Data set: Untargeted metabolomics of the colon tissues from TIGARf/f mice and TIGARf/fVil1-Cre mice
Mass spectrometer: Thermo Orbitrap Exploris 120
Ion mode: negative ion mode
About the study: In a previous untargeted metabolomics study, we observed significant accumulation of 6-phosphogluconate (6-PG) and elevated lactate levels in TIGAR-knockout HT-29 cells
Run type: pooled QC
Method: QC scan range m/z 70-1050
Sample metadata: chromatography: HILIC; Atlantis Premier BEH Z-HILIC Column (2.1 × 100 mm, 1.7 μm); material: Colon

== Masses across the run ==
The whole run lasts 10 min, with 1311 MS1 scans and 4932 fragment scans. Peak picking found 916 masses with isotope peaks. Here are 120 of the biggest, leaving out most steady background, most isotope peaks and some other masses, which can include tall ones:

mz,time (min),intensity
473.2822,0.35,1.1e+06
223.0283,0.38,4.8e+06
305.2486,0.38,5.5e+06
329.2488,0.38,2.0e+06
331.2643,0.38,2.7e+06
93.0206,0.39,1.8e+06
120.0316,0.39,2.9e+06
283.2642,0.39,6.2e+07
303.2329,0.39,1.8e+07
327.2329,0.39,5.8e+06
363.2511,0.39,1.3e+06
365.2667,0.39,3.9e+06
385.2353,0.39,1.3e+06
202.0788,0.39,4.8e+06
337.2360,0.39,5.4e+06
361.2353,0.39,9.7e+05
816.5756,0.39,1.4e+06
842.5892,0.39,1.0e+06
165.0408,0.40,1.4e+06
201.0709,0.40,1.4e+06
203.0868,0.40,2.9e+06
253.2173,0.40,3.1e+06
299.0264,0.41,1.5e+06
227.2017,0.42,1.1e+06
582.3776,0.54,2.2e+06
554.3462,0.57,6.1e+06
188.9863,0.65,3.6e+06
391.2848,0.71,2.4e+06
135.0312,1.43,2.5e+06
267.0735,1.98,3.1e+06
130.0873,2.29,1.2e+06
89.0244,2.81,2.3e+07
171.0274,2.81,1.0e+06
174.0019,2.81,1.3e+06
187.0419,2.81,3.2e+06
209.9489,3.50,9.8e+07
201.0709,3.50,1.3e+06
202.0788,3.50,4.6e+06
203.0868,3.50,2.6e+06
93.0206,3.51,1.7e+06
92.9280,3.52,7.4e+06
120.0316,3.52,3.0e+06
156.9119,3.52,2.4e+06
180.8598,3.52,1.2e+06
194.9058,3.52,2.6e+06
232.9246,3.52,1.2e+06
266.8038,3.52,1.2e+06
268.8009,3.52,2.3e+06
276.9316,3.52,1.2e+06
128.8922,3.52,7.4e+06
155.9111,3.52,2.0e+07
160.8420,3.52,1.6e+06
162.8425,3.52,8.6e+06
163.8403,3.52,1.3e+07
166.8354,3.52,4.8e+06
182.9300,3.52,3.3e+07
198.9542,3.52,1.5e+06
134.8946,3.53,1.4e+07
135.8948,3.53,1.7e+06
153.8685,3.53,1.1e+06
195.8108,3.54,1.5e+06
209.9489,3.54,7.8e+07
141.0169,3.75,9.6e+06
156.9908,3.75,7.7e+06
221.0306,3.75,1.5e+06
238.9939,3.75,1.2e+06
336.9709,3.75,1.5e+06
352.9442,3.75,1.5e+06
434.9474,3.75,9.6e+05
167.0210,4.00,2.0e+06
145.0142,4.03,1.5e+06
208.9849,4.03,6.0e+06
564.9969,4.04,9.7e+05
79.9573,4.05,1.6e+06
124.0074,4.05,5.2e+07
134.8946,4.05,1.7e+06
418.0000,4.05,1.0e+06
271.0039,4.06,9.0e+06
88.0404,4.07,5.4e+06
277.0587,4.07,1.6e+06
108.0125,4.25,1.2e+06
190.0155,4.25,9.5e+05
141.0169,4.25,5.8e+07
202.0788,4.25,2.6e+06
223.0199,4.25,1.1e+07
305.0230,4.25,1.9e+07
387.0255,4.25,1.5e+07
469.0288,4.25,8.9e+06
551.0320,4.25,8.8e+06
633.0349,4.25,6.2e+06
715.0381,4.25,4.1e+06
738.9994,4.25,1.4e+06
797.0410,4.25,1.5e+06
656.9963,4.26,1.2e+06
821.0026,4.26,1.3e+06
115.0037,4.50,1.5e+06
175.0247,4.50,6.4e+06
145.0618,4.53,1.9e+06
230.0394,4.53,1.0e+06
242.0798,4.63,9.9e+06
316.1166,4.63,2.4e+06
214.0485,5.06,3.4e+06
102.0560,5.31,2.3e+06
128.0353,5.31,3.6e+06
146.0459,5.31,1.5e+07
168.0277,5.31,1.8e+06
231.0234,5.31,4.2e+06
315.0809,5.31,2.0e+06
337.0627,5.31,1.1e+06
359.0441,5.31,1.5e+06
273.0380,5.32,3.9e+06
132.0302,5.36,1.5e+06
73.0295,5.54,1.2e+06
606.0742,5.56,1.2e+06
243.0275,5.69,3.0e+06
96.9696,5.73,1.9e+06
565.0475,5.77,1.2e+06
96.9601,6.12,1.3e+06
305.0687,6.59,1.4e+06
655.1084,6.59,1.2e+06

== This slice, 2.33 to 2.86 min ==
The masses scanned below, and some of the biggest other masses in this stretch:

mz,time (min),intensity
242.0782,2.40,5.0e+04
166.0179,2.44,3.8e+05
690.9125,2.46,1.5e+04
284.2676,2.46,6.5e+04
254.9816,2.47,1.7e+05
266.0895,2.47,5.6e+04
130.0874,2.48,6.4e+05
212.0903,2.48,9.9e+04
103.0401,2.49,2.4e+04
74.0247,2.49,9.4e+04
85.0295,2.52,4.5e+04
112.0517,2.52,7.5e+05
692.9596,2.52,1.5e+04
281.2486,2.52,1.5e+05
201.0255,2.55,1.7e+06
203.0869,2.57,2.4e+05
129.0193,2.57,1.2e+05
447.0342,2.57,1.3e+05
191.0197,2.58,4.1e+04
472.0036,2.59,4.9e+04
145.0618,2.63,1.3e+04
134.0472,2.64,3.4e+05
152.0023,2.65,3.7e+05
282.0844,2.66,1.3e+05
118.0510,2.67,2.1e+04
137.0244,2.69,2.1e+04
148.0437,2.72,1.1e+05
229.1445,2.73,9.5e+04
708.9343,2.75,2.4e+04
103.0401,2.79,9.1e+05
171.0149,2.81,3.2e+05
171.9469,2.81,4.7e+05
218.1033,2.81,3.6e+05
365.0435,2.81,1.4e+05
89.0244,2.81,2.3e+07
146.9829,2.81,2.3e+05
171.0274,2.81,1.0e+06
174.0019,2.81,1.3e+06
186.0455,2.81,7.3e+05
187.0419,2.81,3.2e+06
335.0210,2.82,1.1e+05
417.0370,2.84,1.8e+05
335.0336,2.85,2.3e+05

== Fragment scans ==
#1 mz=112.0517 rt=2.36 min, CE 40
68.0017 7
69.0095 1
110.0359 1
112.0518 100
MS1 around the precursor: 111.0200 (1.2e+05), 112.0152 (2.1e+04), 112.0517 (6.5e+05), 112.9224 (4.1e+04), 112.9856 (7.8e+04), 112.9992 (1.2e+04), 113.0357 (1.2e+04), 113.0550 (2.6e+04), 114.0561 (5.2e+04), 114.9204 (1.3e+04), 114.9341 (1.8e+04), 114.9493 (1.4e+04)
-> C4H6N3O-; most likely C4H7N3O as [M-H]-. No structure assigned. Confidence 0.99.
Fragment ions:
  112.0518 = precursor
  69.0095 = C2HN2O- (loss of C2H5N)
  68.0017 = C2N2O-•
Possible structures for C4H7N3O [M-H]- (probability):
  Creatinine, CN1CC(=O)NC1=N, p=16%
  3-cyano-1,1-dimethylurea, CN(C)C(=O)NC#N, p=16%
  none of these, p=68%

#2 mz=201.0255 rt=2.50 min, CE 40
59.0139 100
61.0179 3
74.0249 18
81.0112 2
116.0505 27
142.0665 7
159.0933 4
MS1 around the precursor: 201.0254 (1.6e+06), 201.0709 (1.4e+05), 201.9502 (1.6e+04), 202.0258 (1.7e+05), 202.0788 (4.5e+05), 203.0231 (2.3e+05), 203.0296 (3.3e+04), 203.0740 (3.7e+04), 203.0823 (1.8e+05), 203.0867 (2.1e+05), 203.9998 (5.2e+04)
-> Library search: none. No formula scored well. By mass alone: 74.0249 C2H4NO2-. Possible markers: 74.0249 (glycinate).

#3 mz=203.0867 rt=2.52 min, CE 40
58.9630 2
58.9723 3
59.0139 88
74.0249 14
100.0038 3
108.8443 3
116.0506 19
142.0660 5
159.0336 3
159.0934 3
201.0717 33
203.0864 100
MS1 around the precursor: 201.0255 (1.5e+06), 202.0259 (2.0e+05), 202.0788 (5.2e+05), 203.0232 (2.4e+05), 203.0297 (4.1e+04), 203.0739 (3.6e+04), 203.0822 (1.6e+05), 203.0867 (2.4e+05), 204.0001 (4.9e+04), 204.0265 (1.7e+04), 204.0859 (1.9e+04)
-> Best ion formula, uncertain: C16H11-. Possibly formed in the source. The spectrum may be mixed.

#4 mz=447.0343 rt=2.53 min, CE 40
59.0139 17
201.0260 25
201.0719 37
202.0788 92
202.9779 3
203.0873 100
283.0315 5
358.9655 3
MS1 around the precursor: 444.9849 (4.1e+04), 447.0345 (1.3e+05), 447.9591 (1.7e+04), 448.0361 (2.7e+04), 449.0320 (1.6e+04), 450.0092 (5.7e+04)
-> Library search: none. No formula scored well. By mass alone: 59.0139 C2H3O2-.

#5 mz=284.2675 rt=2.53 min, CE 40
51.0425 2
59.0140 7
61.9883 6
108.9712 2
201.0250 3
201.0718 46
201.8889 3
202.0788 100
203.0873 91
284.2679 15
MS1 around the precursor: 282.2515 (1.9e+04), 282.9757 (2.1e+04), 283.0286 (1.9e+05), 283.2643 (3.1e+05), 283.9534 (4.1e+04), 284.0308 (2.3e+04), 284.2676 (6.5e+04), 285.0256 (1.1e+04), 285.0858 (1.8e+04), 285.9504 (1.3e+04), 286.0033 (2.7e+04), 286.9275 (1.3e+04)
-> Composition C18H35O2-; not identified further. What was isolated is the M+1 isotope of that ion.

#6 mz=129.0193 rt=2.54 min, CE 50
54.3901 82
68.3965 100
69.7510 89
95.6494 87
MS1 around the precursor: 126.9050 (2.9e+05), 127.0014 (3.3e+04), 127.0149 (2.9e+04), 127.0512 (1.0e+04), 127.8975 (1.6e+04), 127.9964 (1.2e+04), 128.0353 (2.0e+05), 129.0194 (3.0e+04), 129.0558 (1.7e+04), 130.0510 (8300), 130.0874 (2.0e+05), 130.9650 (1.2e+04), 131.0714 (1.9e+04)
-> Composition C5H5O4-; not identified further. This scan alone may not settle the call. Much of the strong signal is not assigned to this ion.

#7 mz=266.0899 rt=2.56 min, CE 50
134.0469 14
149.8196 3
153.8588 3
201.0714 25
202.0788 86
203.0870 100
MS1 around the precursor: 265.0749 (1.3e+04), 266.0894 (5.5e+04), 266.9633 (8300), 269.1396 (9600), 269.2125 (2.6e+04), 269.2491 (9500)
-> Best ion formula, uncertain: C10H12N5O4-. Much of the strong signal is not assigned to this ion.

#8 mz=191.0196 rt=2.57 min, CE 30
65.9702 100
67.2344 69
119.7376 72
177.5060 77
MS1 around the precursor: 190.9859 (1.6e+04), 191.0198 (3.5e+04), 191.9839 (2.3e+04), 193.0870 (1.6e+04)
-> Best ion formula, uncertain: C6H7O7-. This scan alone may not settle the call. Much of the strong signal is not assigned to this ion.

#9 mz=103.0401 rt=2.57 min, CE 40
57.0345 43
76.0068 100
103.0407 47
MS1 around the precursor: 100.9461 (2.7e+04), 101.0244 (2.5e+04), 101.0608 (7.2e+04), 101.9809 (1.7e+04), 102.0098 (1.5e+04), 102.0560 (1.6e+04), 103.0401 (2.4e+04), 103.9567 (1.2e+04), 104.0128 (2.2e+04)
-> Composition C4H7O3-; not identified further. This scan alone may not settle the call.

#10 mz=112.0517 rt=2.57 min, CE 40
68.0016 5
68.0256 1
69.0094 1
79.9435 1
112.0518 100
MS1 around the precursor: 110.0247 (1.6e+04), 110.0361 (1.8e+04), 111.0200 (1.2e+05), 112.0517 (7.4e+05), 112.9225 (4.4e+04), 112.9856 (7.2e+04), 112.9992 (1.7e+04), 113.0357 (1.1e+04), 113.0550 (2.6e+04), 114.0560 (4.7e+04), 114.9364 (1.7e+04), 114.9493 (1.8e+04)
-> C4H6N3O-; most likely C4H7N3O as [M-H]-. No structure assigned. Confidence 0.94.
Fragment ions:
  112.0518 = precursor
  69.0094 = C2HN2O- (loss of C2H5N)
  68.0016 = C2N2O-•

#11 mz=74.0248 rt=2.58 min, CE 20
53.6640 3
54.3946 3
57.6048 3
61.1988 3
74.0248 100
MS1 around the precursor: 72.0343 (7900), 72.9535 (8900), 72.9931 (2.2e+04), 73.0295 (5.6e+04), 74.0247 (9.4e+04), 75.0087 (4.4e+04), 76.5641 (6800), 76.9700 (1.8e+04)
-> Composition C2H4NO2-; not identified further. This scan alone may not settle the call.

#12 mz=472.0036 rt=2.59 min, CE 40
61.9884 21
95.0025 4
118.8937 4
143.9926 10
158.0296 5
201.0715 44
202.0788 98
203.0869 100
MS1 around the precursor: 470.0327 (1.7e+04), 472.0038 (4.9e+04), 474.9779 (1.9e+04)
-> Probably not a sample metabolite as such: copper adduct ion, CuC14H16N3O10Na-. Confidence 0.63.

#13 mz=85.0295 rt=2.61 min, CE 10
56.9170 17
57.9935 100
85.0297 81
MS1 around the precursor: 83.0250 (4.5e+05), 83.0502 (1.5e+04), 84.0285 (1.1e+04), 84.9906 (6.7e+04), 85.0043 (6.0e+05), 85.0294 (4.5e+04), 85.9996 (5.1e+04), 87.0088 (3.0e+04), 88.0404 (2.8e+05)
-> Composition C4H5O2-; not identified further. Another ion of the same compound would help confirm this. The spectrum may be mixed.

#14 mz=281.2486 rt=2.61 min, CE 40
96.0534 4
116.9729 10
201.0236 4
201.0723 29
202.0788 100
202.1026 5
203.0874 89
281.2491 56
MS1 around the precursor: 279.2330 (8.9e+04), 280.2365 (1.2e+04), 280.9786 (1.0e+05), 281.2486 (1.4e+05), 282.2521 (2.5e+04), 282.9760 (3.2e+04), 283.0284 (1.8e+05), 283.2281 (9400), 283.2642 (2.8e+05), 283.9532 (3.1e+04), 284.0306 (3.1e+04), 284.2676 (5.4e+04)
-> Composition C18H33O2-; not identified further. Much of the strong signal is not assigned to this ion.

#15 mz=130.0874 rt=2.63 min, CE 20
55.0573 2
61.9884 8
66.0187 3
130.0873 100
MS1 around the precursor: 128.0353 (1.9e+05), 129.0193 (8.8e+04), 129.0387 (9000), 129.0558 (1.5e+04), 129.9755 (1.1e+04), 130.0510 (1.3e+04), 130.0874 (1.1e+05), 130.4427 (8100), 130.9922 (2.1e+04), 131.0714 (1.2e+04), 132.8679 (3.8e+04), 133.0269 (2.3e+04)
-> Composition C6H12NO2-; not identified further.

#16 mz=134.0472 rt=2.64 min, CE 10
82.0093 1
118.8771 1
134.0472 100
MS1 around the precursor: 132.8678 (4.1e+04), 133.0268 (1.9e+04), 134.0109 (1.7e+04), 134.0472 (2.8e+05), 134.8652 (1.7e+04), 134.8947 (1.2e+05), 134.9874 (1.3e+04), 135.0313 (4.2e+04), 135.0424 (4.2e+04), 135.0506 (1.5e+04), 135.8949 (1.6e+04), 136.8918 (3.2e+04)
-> Composition C5H4N5-; not identified further. This scan alone may not settle the call.

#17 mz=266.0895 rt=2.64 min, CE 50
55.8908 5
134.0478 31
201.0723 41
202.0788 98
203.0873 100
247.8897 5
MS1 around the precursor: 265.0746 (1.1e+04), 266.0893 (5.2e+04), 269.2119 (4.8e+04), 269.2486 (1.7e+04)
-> Best ion formula, uncertain: C10H12N5O4-. Much of the strong signal is not assigned to this ion.

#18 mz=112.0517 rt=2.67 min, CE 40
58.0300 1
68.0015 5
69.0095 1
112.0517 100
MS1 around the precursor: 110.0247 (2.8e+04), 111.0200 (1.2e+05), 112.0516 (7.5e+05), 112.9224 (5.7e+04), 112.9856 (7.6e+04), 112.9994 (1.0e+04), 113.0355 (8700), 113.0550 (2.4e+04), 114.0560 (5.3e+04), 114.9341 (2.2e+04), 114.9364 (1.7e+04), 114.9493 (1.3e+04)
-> C4H6N3O-; most likely C4H7N3O as [M-H]-. No structure assigned. Confidence 0.98.
Fragment ions:
  112.0517 = precursor
  69.0095 = C2HN2O- (loss of C2H5N)
  68.0015 = C2N2O-•
  58.0300 = C2H4NO- (loss of C2H2N2)
Possible structures for C4H7N3O [M-H]- (probability):
  Creatinine, CN1CC(=O)NC1=N, p=16%
  3-cyano-1,1-dimethylurea, CN(C)C(=O)NC#N, p=16%
  none of these, p=68%

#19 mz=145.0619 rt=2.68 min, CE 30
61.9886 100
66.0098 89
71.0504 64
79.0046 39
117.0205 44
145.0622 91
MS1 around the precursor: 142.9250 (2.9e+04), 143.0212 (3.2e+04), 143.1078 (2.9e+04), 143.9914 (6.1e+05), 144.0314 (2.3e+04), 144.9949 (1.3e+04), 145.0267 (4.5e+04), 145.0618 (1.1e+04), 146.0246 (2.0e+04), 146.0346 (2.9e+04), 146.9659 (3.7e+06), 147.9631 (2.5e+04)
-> Composition C5H9N2O3-; not identified further. The spectrum may be mixed.

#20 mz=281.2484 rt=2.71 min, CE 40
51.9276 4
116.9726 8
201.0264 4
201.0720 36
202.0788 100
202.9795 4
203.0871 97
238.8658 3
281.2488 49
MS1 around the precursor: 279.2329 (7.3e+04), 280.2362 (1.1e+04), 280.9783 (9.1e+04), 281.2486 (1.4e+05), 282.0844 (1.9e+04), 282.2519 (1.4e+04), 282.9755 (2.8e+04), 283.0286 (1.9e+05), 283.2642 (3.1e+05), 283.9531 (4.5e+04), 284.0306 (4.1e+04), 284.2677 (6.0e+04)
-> Composition C18H33O2-; not identified further. Much of the strong signal is not assigned to this ion.

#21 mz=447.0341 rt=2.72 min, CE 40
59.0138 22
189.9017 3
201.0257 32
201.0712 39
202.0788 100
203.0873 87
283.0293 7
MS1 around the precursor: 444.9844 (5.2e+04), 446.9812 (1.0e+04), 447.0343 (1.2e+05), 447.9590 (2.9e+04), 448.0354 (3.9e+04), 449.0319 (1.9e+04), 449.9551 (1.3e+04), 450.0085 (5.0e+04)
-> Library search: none. No formula scored well. By mass alone: 59.0138 C2H3O2-.

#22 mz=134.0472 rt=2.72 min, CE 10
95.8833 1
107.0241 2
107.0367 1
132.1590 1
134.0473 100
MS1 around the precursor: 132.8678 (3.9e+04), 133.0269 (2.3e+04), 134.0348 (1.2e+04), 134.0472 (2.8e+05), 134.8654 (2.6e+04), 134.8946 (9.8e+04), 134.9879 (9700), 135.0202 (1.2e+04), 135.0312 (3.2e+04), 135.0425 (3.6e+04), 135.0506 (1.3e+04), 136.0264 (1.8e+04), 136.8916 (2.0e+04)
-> Composition C5H4N5-; not identified further. Confidence 1.00.
Fragment ions:
  134.0473 = precursor
  107.0367 = C4H3N4- (loss of HCN)

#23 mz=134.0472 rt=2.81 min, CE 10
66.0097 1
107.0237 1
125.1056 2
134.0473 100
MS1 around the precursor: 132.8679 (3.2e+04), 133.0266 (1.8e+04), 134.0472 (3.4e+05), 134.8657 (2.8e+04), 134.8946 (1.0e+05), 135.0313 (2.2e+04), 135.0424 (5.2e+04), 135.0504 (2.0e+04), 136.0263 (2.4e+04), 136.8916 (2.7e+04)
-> Composition C5H4N5-; not identified further. Confidence 0.99.

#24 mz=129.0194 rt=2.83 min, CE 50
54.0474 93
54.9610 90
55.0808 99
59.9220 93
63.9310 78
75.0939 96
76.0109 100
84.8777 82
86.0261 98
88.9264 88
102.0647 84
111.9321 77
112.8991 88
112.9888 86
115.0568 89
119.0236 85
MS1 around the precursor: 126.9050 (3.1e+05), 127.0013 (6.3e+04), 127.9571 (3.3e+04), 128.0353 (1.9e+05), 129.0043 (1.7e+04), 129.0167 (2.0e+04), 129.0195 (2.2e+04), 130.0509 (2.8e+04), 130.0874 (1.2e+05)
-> Composition C5H5O4-; not identified further. This scan alone may not settle the call. Much of the strong signal is not assigned to this ion. The spectrum may be mixed.

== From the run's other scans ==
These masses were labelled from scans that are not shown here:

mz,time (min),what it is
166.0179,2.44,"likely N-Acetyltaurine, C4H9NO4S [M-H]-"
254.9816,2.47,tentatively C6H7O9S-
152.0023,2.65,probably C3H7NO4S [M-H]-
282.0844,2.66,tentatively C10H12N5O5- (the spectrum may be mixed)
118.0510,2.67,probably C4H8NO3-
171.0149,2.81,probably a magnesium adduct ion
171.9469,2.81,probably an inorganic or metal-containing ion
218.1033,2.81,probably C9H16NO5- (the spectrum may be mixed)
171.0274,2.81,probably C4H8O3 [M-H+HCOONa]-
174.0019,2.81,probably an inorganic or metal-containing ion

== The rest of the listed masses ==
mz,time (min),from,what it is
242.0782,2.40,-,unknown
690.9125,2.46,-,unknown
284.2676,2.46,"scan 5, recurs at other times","perhaps an isotope peak of C18H35O2- (perhaps background, or a peak's tail)"
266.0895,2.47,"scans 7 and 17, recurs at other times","tentatively C10H12N5O4- (the spectrum may be mixed) (perhaps background, or a peak's tail)"
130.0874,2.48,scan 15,probably C6H12NO2-
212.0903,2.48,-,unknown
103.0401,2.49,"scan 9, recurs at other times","probably C4H7O3- (perhaps background, or a peak's tail)"
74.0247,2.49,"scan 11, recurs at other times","probably C2H4NO2- (perhaps background, or a peak's tail)"
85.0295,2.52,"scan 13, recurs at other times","probably C4H5O2- (the spectrum may be mixed) (perhaps background, or a peak's tail)"
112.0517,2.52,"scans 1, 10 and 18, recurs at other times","probably C4H7N3O [M-H]- (perhaps background, or a peak's tail)"
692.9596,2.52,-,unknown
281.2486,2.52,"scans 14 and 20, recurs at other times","probably C18H33O2- (the spectrum may be mixed) (perhaps background, or a peak's tail)"
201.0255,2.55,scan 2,unknown
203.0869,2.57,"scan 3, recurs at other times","tentatively C16H11- (the spectrum may be mixed) (perhaps background, or a peak's tail)"
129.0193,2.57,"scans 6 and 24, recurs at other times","probably C5H5O4- (the spectrum may be mixed) (perhaps background, or a peak's tail)"
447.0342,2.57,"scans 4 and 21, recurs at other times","unknown (perhaps background, or a peak's tail)"
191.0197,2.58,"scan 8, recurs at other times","tentatively C6H7O7- (the spectrum may be mixed) (perhaps background, or a peak's tail)"
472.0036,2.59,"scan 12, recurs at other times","probably a copper adduct ion (perhaps background, or a peak's tail)"
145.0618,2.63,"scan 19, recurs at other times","probably C5H9N2O3- (the spectrum may be mixed) (perhaps background, or a peak's tail)"
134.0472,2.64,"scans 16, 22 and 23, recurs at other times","probably C5H4N5- (perhaps background, or a peak's tail)"
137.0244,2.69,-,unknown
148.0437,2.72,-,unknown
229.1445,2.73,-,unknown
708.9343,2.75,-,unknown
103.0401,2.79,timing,probably [M-H]- of the molecule that gives 171.0274 (C4H8O3)
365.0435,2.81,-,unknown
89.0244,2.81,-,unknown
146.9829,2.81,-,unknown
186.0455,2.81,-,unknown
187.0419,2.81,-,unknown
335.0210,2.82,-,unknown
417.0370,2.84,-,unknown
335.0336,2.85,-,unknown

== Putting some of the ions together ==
- At 2.81 min, 2 masses probably come from one molecule, C4H8O3: 171.0274 [M-H+HCOONa]- and 103.0401 [M-H]-.